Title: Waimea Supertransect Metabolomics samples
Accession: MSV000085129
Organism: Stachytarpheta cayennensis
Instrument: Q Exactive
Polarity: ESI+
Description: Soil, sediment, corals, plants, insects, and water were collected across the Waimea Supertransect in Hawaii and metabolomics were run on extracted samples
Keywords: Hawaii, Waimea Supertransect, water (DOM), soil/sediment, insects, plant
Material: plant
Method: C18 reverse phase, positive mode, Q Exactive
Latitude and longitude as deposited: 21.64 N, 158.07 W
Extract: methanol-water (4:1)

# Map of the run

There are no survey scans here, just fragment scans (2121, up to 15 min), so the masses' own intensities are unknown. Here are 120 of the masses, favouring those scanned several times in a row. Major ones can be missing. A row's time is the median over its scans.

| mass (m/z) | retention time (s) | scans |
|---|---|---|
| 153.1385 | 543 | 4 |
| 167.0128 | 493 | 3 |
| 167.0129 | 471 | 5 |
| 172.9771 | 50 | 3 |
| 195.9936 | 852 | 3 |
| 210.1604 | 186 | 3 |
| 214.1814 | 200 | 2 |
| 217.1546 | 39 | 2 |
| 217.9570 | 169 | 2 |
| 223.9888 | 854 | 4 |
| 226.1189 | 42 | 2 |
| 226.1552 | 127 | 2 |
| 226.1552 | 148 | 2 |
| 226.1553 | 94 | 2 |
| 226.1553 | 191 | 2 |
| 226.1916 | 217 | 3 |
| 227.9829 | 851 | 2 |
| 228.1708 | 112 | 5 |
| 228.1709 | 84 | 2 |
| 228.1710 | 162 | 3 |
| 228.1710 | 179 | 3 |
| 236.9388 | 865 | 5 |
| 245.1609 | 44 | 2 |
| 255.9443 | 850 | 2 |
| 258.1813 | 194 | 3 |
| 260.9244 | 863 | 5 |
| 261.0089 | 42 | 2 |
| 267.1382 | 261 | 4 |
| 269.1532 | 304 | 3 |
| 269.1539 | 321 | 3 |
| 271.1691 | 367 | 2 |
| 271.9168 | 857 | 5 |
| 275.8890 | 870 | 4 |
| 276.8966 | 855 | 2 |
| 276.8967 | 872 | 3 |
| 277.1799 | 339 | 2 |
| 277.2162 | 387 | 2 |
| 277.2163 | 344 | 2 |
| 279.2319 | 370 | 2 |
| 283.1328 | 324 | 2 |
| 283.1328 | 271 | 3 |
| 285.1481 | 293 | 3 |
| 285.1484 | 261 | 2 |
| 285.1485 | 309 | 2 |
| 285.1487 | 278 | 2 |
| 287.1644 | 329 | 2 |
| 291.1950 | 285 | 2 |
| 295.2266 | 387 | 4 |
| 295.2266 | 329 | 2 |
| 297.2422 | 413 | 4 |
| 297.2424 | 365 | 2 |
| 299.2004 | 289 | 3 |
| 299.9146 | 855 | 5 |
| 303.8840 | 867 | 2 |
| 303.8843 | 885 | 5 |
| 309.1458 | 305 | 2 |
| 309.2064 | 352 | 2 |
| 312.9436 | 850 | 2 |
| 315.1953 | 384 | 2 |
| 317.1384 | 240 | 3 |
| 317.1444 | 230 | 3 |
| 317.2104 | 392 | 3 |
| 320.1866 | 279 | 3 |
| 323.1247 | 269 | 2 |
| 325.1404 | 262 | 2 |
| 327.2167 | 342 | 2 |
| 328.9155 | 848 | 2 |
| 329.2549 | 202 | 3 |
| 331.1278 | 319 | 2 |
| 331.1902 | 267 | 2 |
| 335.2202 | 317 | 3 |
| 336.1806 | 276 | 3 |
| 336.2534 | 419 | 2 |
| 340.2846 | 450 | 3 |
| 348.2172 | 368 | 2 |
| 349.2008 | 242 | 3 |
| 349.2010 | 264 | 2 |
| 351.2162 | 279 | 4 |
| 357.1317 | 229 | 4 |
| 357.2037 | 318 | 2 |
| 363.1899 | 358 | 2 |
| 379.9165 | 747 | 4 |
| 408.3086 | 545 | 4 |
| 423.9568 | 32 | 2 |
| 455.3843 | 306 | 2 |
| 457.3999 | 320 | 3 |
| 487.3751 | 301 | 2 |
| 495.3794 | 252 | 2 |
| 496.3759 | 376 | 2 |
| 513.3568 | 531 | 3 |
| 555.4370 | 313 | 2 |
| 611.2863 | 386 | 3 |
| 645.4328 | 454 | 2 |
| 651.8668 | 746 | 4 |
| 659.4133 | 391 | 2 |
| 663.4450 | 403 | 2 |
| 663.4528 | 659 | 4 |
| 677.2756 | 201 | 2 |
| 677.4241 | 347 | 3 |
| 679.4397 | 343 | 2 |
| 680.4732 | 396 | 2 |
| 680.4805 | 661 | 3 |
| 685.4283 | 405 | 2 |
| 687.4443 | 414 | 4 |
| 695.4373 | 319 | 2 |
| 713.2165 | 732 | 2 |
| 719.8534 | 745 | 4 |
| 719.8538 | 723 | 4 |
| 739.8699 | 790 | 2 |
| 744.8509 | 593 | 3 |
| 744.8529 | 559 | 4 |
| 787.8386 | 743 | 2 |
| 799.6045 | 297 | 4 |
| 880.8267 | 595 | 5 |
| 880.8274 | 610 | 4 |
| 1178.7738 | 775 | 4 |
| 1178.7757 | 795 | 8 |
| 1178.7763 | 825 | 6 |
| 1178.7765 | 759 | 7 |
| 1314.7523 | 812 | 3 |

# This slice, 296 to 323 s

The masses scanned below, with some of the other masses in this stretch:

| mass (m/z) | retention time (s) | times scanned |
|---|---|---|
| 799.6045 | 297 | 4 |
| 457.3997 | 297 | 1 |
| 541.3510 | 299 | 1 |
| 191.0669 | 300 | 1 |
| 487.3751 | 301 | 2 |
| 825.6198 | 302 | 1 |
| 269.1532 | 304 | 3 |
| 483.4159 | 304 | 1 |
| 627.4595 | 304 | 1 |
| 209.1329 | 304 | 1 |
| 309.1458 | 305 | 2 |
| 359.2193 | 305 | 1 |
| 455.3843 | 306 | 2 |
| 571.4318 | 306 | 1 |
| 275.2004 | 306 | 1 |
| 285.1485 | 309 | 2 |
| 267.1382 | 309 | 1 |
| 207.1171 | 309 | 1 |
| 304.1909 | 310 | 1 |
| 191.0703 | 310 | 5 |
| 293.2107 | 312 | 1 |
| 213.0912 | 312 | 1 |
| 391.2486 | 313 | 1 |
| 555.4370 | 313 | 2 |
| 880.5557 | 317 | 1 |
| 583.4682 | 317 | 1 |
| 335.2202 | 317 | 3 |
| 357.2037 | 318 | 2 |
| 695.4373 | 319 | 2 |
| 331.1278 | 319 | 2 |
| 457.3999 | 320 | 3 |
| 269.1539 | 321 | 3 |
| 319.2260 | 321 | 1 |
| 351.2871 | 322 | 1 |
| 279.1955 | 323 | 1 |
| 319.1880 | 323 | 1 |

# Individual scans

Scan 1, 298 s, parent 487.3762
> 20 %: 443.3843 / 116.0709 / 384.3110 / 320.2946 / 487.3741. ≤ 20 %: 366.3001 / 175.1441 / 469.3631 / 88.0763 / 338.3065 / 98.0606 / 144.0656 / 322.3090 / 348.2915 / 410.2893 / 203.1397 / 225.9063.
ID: Composition C26H51N2O6+; not identified further.
Annotated peaks: 88.0763: C4H10NO+ | 116.0709: C5H10NO2+ | 175.1441: C8H19N2O2+ | 320.2946: C21H38NO+ | 366.3001: C22H40NO3+ | 384.3110: C22H42NO4+ | 443.3843: C25H51N2O4+ loss of CO2 | 469.3631: C26H49N2O5+ loss of H2O | 487.3741: C26H51N2O6+ precursor

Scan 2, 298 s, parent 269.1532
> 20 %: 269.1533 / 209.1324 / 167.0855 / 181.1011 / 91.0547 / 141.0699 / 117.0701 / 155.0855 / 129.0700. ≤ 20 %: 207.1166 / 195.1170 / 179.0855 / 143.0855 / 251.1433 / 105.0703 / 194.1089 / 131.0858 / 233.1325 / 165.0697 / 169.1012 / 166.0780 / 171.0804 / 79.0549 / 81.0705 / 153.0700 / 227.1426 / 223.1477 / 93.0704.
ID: Composition C18H21O2+; not identified further.
Annotated peaks: 79.0549: C6H7+ | 81.0705: C6H9+ | 91.0547: C7H7+ | 93.0704: C7H9+ | 105.0703: C8H9+ | 117.0701: C9H9+ | 129.0700: C10H9+ | 131.0858: C10H11+ | 141.0699: C11H9+ | 143.0855: C11H11+ | 153.0700: C12H9+ | 155.0855: C12H11+ | 165.0697: C13H9+ | 166.0780: C13H10+• | 167.0855: C13H11+ | 169.1012: C13H13+ | 171.0804: C12H11O+ loss of C6H10O | 179.0855: C14H11+ loss of C4H10O2 | 181.1011: C14H13+ loss of C4H8O2 | 194.1089: C15H14+• | 195.1170: C15H15+ loss of C3H6O2 | 207.1166: C16H15+ loss of C2H6O2 | 209.1324: C16H17+ loss of C2H4O2 | 223.1477: C17H19+ loss of CH2O2 | 227.1426: C16H19O+ loss of C2H2O | 233.1325: C18H17+ loss of 2 H2O | 251.1433: C18H19O+ loss of H2O | 269.1533: C18H21O2+ precursor

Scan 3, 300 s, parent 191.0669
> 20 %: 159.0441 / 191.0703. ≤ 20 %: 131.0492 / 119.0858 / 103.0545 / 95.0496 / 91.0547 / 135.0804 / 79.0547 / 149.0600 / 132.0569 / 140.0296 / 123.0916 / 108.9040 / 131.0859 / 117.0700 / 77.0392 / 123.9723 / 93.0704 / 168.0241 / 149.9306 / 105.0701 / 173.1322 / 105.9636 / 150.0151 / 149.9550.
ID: Fragments with one fitting formula: 119.0858 C9H11+. No formula scored well. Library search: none.

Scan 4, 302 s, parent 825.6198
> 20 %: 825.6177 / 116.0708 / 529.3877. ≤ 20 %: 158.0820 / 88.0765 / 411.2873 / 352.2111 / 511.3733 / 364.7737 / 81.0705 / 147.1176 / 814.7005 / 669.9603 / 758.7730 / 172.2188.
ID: Fragments with one fitting formula: 158.0820 C7H12NO3+, 147.1176 C11H15+, 116.0708 C5H10NO2+, 88.0765 C4H10NO+, 81.0705 C6H9+. No formula scored well. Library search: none.

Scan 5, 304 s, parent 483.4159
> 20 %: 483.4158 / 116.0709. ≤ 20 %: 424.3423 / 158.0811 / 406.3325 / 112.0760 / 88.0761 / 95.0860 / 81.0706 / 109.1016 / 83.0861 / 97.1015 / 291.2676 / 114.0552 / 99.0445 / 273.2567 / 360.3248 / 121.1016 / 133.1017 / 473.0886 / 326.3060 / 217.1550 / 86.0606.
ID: Best ion formula, uncertain: C28H55N2O4+.
Annotated peaks: 81.0706: C6H9+ | 88.0761: C4H10NO+ | 95.0860: C7H11+ | 112.0760: C6H10NO+ | 116.0709: C5H10NO2+ | 158.0811: C7H12NO3+ | 406.3325: C25H44NO3+ | 424.3423: C25H46NO4+ loss of C3H9N | 483.4158: C28H55N2O4+ precursor

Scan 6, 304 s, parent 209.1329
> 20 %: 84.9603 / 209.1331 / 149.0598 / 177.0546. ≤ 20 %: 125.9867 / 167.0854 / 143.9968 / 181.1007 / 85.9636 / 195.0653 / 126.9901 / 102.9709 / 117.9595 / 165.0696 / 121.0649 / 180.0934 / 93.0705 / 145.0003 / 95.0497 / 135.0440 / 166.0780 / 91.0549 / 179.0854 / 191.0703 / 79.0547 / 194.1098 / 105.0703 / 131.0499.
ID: Probably not a sample metabolite as such: calcium adduct ion, CaC10H21N2+.

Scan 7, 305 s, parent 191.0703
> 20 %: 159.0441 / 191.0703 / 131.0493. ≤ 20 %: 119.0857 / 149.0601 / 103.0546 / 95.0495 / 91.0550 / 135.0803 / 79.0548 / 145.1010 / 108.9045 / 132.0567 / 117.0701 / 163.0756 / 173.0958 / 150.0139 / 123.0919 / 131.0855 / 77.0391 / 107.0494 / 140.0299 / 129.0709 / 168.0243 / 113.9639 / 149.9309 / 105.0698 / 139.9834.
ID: Composition C11H11O3+; not identified further.
Annotated peaks: 91.0550: C7H7+ | 95.0495: C6H7O+ loss of C5H4O2 | 103.0546: C8H7+ loss of C3H4O3 | 119.0857: C9H11+ loss of C2O3 | 131.0493: C9H7O+ loss of C2H4O2 | 149.0601: C9H9O2+ loss of C2H2O | 159.0441: C10H7O2+ loss of CH4O | 191.0703: C11H11O3+ precursor

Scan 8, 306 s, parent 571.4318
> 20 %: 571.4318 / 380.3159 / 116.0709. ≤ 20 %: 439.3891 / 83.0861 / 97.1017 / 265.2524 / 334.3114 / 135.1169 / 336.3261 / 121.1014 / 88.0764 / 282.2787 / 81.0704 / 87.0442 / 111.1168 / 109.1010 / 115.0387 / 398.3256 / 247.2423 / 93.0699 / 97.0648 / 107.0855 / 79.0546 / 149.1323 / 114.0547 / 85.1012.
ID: Precursor loses C5H8O4 to 439.3891. Formula candidates: C31H59N2O7+, score 0.60. Assuming C31H59N2O7+: assigned ions: 439.3891 C26H51N2O3+, 380.3159 C23H42NO3+, 334.3114 C22H40NO+, 265.2524 C18H33O+, 116.0709 C5H10NO2+, 97.1017 C7H13+, 83.0861 C6H11+. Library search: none.

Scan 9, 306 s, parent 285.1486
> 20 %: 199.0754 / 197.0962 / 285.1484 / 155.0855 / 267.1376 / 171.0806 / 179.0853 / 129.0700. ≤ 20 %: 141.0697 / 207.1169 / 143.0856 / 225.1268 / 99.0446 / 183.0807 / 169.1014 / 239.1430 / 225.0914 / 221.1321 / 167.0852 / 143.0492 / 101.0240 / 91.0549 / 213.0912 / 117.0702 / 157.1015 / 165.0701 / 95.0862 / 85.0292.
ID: Composition C18H21O3+; not identified further.
Annotated peaks: 85.0292: C4H5O2+ | 91.0549: C7H7+ | 95.0862: C7H11+ | 99.0446: C5H7O2+ | 101.0240: C4H5O3+ | 117.0702: C9H9+ | 129.0700: C10H9+ | 141.0697: C11H9+ | 143.0492: C10H7O+ | 143.0856: C11H11+ | 155.0855: C12H11+ | 157.1015: C12H13+ | 165.0701: C13H9+ | 167.0852: C13H11+ | 169.1014: C13H13+ | 171.0806: C12H11O+ | 179.0853: C14H11+ | 183.0807: C13H11O+ | 197.0962: C14H13O+ loss of C4H8O2 | 199.0754: C13H11O2+ loss of C5H10O | 207.1169: C16H15+ loss of C2H6O3 | 213.0912: C14H13O2+ loss of C4H8O | 221.1321: C17H17+ loss of CH2O2 + H2O | 225.0914: C15H13O2+ loss of C3H8O | 239.1430: C17H19O+ loss of CH2O2 | 267.1376: C18H19O2+ loss of H2O | 285.1484: C18H21O3+ precursor

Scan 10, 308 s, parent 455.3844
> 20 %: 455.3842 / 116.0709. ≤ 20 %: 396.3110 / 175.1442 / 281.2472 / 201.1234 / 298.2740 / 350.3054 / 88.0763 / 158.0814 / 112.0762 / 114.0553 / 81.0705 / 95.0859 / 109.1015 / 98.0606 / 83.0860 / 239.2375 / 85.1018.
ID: Composition C26H51N2O4+; not identified further.
Annotated peaks: 88.0763: C4H10NO+ | 112.0762: C6H10NO+ | 114.0553: C5H8NO2+ | 116.0709: C5H10NO2+ | 158.0814: C7H12NO3+ | 175.1442: C8H19N2O2+ | 201.1234: C9H17N2O3+ | 281.2472: C18H33O2+ | 298.2740: C18H36NO2+ | 350.3054: C22H40NO2+ | 396.3110: C23H42NO4+ loss of C3H9N | 455.3842: C26H51N2O4+ precursor

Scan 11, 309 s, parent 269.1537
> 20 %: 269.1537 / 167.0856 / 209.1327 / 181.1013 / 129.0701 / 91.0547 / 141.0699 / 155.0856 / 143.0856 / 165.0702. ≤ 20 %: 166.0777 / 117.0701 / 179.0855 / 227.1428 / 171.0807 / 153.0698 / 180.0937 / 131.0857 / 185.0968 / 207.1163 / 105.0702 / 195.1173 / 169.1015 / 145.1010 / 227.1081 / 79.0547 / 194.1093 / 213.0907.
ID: Composition C18H21O2+; not identified further.
Annotated peaks: 79.0547: C6H7+ | 91.0547: C7H7+ | 105.0702: C8H9+ | 117.0701: C9H9+ | 129.0701: C10H9+ | 131.0857: C10H11+ | 141.0699: C11H9+ | 143.0856: C11H11+ | 145.1010: C11H13+ | 153.0698: C12H9+ | 155.0856: C12H11+ | 165.0702: C13H9+ | 166.0777: C13H10+• | 167.0856: C13H11+ | 169.1015: C13H13+ | 171.0807: C12H11O+ loss of C6H10O | 179.0855: C14H11+ loss of C4H10O2 | 180.0937: C14H12+• | 181.1013: C14H13+ loss of C4H8O2 | 185.0968: C13H13O+ loss of C5H8O | 194.1093: C15H14+• | 195.1173: C15H15+ loss of C3H6O2 | 209.1327: C16H17+ loss of C2H4O2 | 213.0907: C14H13O2+ loss of C4H8 | 227.1081: C15H15O2+ loss of C3H6 | 227.1428: C16H19O+ loss of C2H2O | 269.1537: C18H21O2+ precursor

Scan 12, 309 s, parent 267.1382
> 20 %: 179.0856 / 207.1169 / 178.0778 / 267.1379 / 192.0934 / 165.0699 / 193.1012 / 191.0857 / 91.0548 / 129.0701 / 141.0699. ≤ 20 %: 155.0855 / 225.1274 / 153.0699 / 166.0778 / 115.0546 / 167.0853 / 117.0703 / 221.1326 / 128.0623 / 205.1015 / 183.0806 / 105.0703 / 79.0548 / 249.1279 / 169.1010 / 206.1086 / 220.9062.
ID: Composition C18H19O2+; not identified further.
Annotated peaks: 79.0548: C6H7+ | 91.0548: C7H7+ | 105.0703: C8H9+ | 115.0546: C9H7+ | 117.0703: C9H9+ | 128.0623: C10H8+• | 129.0701: C10H9+ | 141.0699: C11H9+ | 153.0699: C12H9+ | 155.0855: C12H11+ | 165.0699: C13H9+ | 166.0778: C13H10+• | 167.0853: C13H11+ | 169.1010: C13H13+ loss of C5H6O2 | 178.0778: C14H10+• | 179.0856: C14H11+ loss of C4H8O2 | 183.0806: C13H11O+ loss of C5H8O | 191.0857: C15H11+ loss of C3H8O2 | 192.0934: C15H12+• | 193.1012: C15H13+ loss of C3H6O2 | 205.1015: C16H13+ loss of C2H6O2 | 207.1169: C16H15+ loss of C2H4O2 | 221.1326: C17H17+ loss of CH2O2 | 225.1274: C16H17O+ loss of C2H2O | 249.1279: C18H17O+ loss of H2O | 267.1379: C18H19O2+ precursor

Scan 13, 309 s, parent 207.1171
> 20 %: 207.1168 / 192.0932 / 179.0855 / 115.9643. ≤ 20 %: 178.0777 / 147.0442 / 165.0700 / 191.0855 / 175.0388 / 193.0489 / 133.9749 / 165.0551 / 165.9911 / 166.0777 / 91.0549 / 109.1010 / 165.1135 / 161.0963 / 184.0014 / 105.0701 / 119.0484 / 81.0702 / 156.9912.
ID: Composition C16H15+; not identified further.
Annotated peaks: 91.0549: C7H7+ | 105.0701: C8H9+ | 165.0700: C13H9+ loss of C3H6 | 178.0777: C14H10+• | 179.0855: C14H11+ loss of C2H4 | 191.0855: C15H11+ loss of CH4 | 192.0932: C15H12+• | 207.1168: C16H15+ precursor

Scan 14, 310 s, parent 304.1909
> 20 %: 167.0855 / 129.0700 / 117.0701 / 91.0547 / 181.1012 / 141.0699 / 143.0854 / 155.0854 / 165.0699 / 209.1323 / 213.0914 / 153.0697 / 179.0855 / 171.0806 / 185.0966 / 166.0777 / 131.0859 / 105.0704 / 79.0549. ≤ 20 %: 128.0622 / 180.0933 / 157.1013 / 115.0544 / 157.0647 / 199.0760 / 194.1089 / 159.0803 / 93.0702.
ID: Likely formula C18H22O3 ([M+NH4]+, ion C18H26NO3+).
Annotated peaks: 79.0549: C6H7+ | 91.0547: C7H7+ | 93.0702: C7H9+ | 105.0704: C8H9+ | 115.0544: C9H7+ | 117.0701: C9H9+ | 128.0622: C10H8+• | 129.0700: C10H9+ | 131.0859: C10H11+ | 141.0699: C11H9+ | 143.0854: C11H11+ | 153.0697: C12H9+ | 155.0854: C12H11+ | 157.0647: C11H9O+ | 157.1013: C12H13+ | 159.0803: C11H11O+ | 165.0699: C13H9+ | 166.0777: C13H10+• | 167.0855: C13H11+ | 171.0806: C12H11O+ | 185.0966: C13H13O+ | 194.1089: C15H14+• | 209.1323: C16H17+

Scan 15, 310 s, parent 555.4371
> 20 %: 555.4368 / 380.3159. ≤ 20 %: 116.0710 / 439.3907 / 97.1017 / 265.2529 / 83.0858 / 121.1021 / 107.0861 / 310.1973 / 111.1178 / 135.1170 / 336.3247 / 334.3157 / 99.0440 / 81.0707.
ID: Composition C31H59N2O6+; not identified further.
Annotated peaks: 83.0858: C6H11+ | 97.1017: C7H13+ | 116.0710: C5H10NO2+ | 265.2529: C18H33O+ | 380.3159: C23H42NO3+ | 439.3907: C26H51N2O3+ | 555.4368: C31H59N2O6+ precursor

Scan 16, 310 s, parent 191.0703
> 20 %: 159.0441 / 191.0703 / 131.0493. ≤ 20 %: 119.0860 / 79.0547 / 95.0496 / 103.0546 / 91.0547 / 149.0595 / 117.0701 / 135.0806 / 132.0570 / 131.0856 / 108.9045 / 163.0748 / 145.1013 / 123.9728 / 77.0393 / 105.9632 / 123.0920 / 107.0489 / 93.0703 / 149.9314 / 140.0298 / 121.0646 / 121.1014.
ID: Composition C11H11O3+; not identified further.
Annotated peaks: 79.0547: C6H7+ | 95.0496: C6H7O+ loss of C5H4O2 | 103.0546: C8H7+ loss of C3H4O3 | 119.0860: C9H11+ loss of C2O3 | 131.0493: C9H7O+ loss of C2H4O2 | 159.0441: C10H7O2+ loss of CH4O | 191.0703: C11H11O3+ precursor

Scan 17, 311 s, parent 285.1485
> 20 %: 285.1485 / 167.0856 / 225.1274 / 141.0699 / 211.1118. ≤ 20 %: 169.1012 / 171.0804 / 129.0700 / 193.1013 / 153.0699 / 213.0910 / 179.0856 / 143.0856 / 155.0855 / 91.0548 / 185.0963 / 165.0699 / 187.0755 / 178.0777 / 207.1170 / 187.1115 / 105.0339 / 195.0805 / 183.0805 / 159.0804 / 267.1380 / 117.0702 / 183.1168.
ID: Composition C18H21O3+; not identified further.
Annotated peaks: 91.0548: C7H7+ | 105.0339: C7H5O+ | 117.0702: C9H9+ | 129.0700: C10H9+ | 141.0699: C11H9+ | 143.0856: C11H11+ | 153.0699: C12H9+ | 155.0855: C12H11+ | 159.0804: C11H11O+ | 165.0699: C13H9+ | 167.0856: C13H11+ | 169.1012: C13H13+ | 171.0804: C12H11O+ | 178.0777: C14H10+• | 179.0856: C14H11+ | 183.0805: C13H11O+ | 183.1168: C14H15+ | 185.0963: C13H13O+ | 187.0755: C12H11O2+ loss of C6H10O | 187.1115: C13H15O+ loss of C5H6O2 | 193.1013: C15H13+ loss of C3H8O3 | 195.0805: C14H11O+ loss of C4H10O2 | 207.1170: C16H15+ loss of C2H6O3 | 211.1118: C15H15O+ loss of C3H6O2 | 213.0910: C14H13O2+ loss of C4H8O | 225.1274: C16H17O+ loss of C2H4O2 | 267.1380: C18H19O2+ loss of H2O | 285.1485: C18H21O3+ precursor

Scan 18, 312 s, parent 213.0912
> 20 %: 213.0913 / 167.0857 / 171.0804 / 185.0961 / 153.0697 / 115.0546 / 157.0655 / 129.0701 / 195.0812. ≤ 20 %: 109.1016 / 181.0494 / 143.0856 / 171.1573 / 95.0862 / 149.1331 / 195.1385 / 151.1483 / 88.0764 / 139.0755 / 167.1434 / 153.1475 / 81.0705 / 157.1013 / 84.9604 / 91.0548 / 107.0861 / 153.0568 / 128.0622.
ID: Composition C14H13O2+; not identified further.
Annotated peaks: 81.0705: C6H9+ | 91.0548: C7H7+ | 115.0546: C9H7+ loss of C5H6O2 | 129.0701: C10H9+ loss of C4H4O2 | 143.0856: C11H11+ loss of C3H2O2 | 153.0697: C12H9+ loss of C2H4O2 | 157.0655: C11H9O+ loss of C3H4O | 157.1013: C12H13+ loss of C2O2 | 167.0857: C13H11+ loss of CH2O2 | 171.0804: C12H11O+ loss of C2H2O | 185.0961: C13H13O+ loss of CO | 195.0812: C14H11O+ loss of H2O | 213.0913: C14H13O2+ precursor

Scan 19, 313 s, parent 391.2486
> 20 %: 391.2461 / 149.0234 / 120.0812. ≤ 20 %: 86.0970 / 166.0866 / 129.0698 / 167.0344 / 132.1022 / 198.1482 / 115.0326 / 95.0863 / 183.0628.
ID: Fragments with one fitting formula: 132.1022 C6H14NO2+, 129.0698 C10H9+, 120.0812 C8H10N+, 86.0970 C5H12N+. Possible markers: 120.0812 (phenylalanine immonium), 86.0970 (leucine or isoleucine immonium). No formula scored well. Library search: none.

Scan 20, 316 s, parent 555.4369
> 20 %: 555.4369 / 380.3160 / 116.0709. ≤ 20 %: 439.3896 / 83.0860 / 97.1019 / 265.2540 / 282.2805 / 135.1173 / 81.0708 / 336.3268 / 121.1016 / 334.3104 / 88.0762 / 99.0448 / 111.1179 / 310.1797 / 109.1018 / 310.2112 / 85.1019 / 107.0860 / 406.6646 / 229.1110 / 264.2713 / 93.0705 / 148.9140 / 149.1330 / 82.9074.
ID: Composition C31H59N2O6+; not identified further.
Annotated peaks: 83.0860: C6H11+ | 97.1019: C7H13+ | 116.0709: C5H10NO2+ | 135.1173: C10H15+ | 265.2540: C18H33O+ | 282.2805: C18H36NO+ | 380.3160: C23H42NO3+ | 439.3896: C26H51N2O3+ | 555.4369: C31H59N2O6+ precursor

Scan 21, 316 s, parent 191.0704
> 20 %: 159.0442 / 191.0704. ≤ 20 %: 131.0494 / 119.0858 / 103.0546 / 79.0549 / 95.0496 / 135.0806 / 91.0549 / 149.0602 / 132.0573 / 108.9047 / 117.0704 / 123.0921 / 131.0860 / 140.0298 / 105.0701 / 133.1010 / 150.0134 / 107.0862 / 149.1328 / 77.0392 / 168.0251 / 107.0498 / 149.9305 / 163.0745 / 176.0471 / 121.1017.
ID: Composition C11H11O3+; not identified further.
Annotated peaks: 79.0549: C6H7+ | 95.0496: C6H7O+ loss of C5H4O2 | 103.0546: C8H7+ loss of C3H4O3 | 119.0858: C9H11+ loss of C2O3 | 131.0494: C9H7O+ loss of C2H4O2 | 159.0442: C10H7O2+ loss of CH4O | 191.0704: C11H11O3+ precursor

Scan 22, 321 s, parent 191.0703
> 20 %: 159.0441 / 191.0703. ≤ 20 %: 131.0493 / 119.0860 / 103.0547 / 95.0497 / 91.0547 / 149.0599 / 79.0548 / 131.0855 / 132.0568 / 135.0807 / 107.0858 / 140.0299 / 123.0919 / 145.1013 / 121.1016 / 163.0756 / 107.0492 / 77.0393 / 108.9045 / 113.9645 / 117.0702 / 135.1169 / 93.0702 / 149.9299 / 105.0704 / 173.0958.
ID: Composition C11H11O3+; not identified further.
Annotated peaks: 91.0547: C7H7+ | 95.0497: C6H7O+ loss of C5H4O2 | 103.0547: C8H7+ loss of C3H4O3 | 119.0860: C9H11+ loss of C2O3 | 131.0493: C9H7O+ loss of C2H4O2 | 159.0441: C10H7O2+ loss of CH4O | 191.0703: C11H11O3+ precursor

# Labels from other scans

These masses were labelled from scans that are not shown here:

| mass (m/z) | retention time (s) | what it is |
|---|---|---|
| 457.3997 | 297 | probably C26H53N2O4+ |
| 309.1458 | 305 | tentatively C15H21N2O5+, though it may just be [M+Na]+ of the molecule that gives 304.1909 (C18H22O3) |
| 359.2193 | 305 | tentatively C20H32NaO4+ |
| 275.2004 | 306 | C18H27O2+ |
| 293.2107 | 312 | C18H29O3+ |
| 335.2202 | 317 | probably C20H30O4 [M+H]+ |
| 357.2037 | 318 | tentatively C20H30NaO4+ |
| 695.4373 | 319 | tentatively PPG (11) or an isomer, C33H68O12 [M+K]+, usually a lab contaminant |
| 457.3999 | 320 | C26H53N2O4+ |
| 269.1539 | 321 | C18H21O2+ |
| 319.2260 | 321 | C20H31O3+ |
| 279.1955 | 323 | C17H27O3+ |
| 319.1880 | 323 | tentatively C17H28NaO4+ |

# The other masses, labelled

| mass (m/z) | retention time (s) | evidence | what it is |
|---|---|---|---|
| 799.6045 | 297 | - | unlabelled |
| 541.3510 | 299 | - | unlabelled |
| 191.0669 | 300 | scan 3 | unlabelled |
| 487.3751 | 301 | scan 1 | C26H51N2O6+ |
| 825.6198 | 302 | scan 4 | unlabelled |
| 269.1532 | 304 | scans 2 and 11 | C18H21O2+ |
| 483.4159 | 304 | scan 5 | tentatively C28H55N2O4+ |
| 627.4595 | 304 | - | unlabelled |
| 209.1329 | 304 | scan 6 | probably a calcium adduct ion |
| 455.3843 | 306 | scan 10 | C26H51N2O4+ |
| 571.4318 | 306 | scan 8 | unlabelled |
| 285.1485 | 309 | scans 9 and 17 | C18H21O3+ |
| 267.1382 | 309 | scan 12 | C18H19O2+ |
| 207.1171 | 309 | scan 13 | C16H15+ |
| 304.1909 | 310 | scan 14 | probably C18H22O3 [M+NH4]+ |
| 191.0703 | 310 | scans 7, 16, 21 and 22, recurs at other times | C11H11O3+ (perhaps background, or a peak's tail) |
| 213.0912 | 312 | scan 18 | C14H13O2+ |
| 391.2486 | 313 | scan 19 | unlabelled |
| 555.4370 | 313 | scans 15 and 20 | C31H59N2O6+ |
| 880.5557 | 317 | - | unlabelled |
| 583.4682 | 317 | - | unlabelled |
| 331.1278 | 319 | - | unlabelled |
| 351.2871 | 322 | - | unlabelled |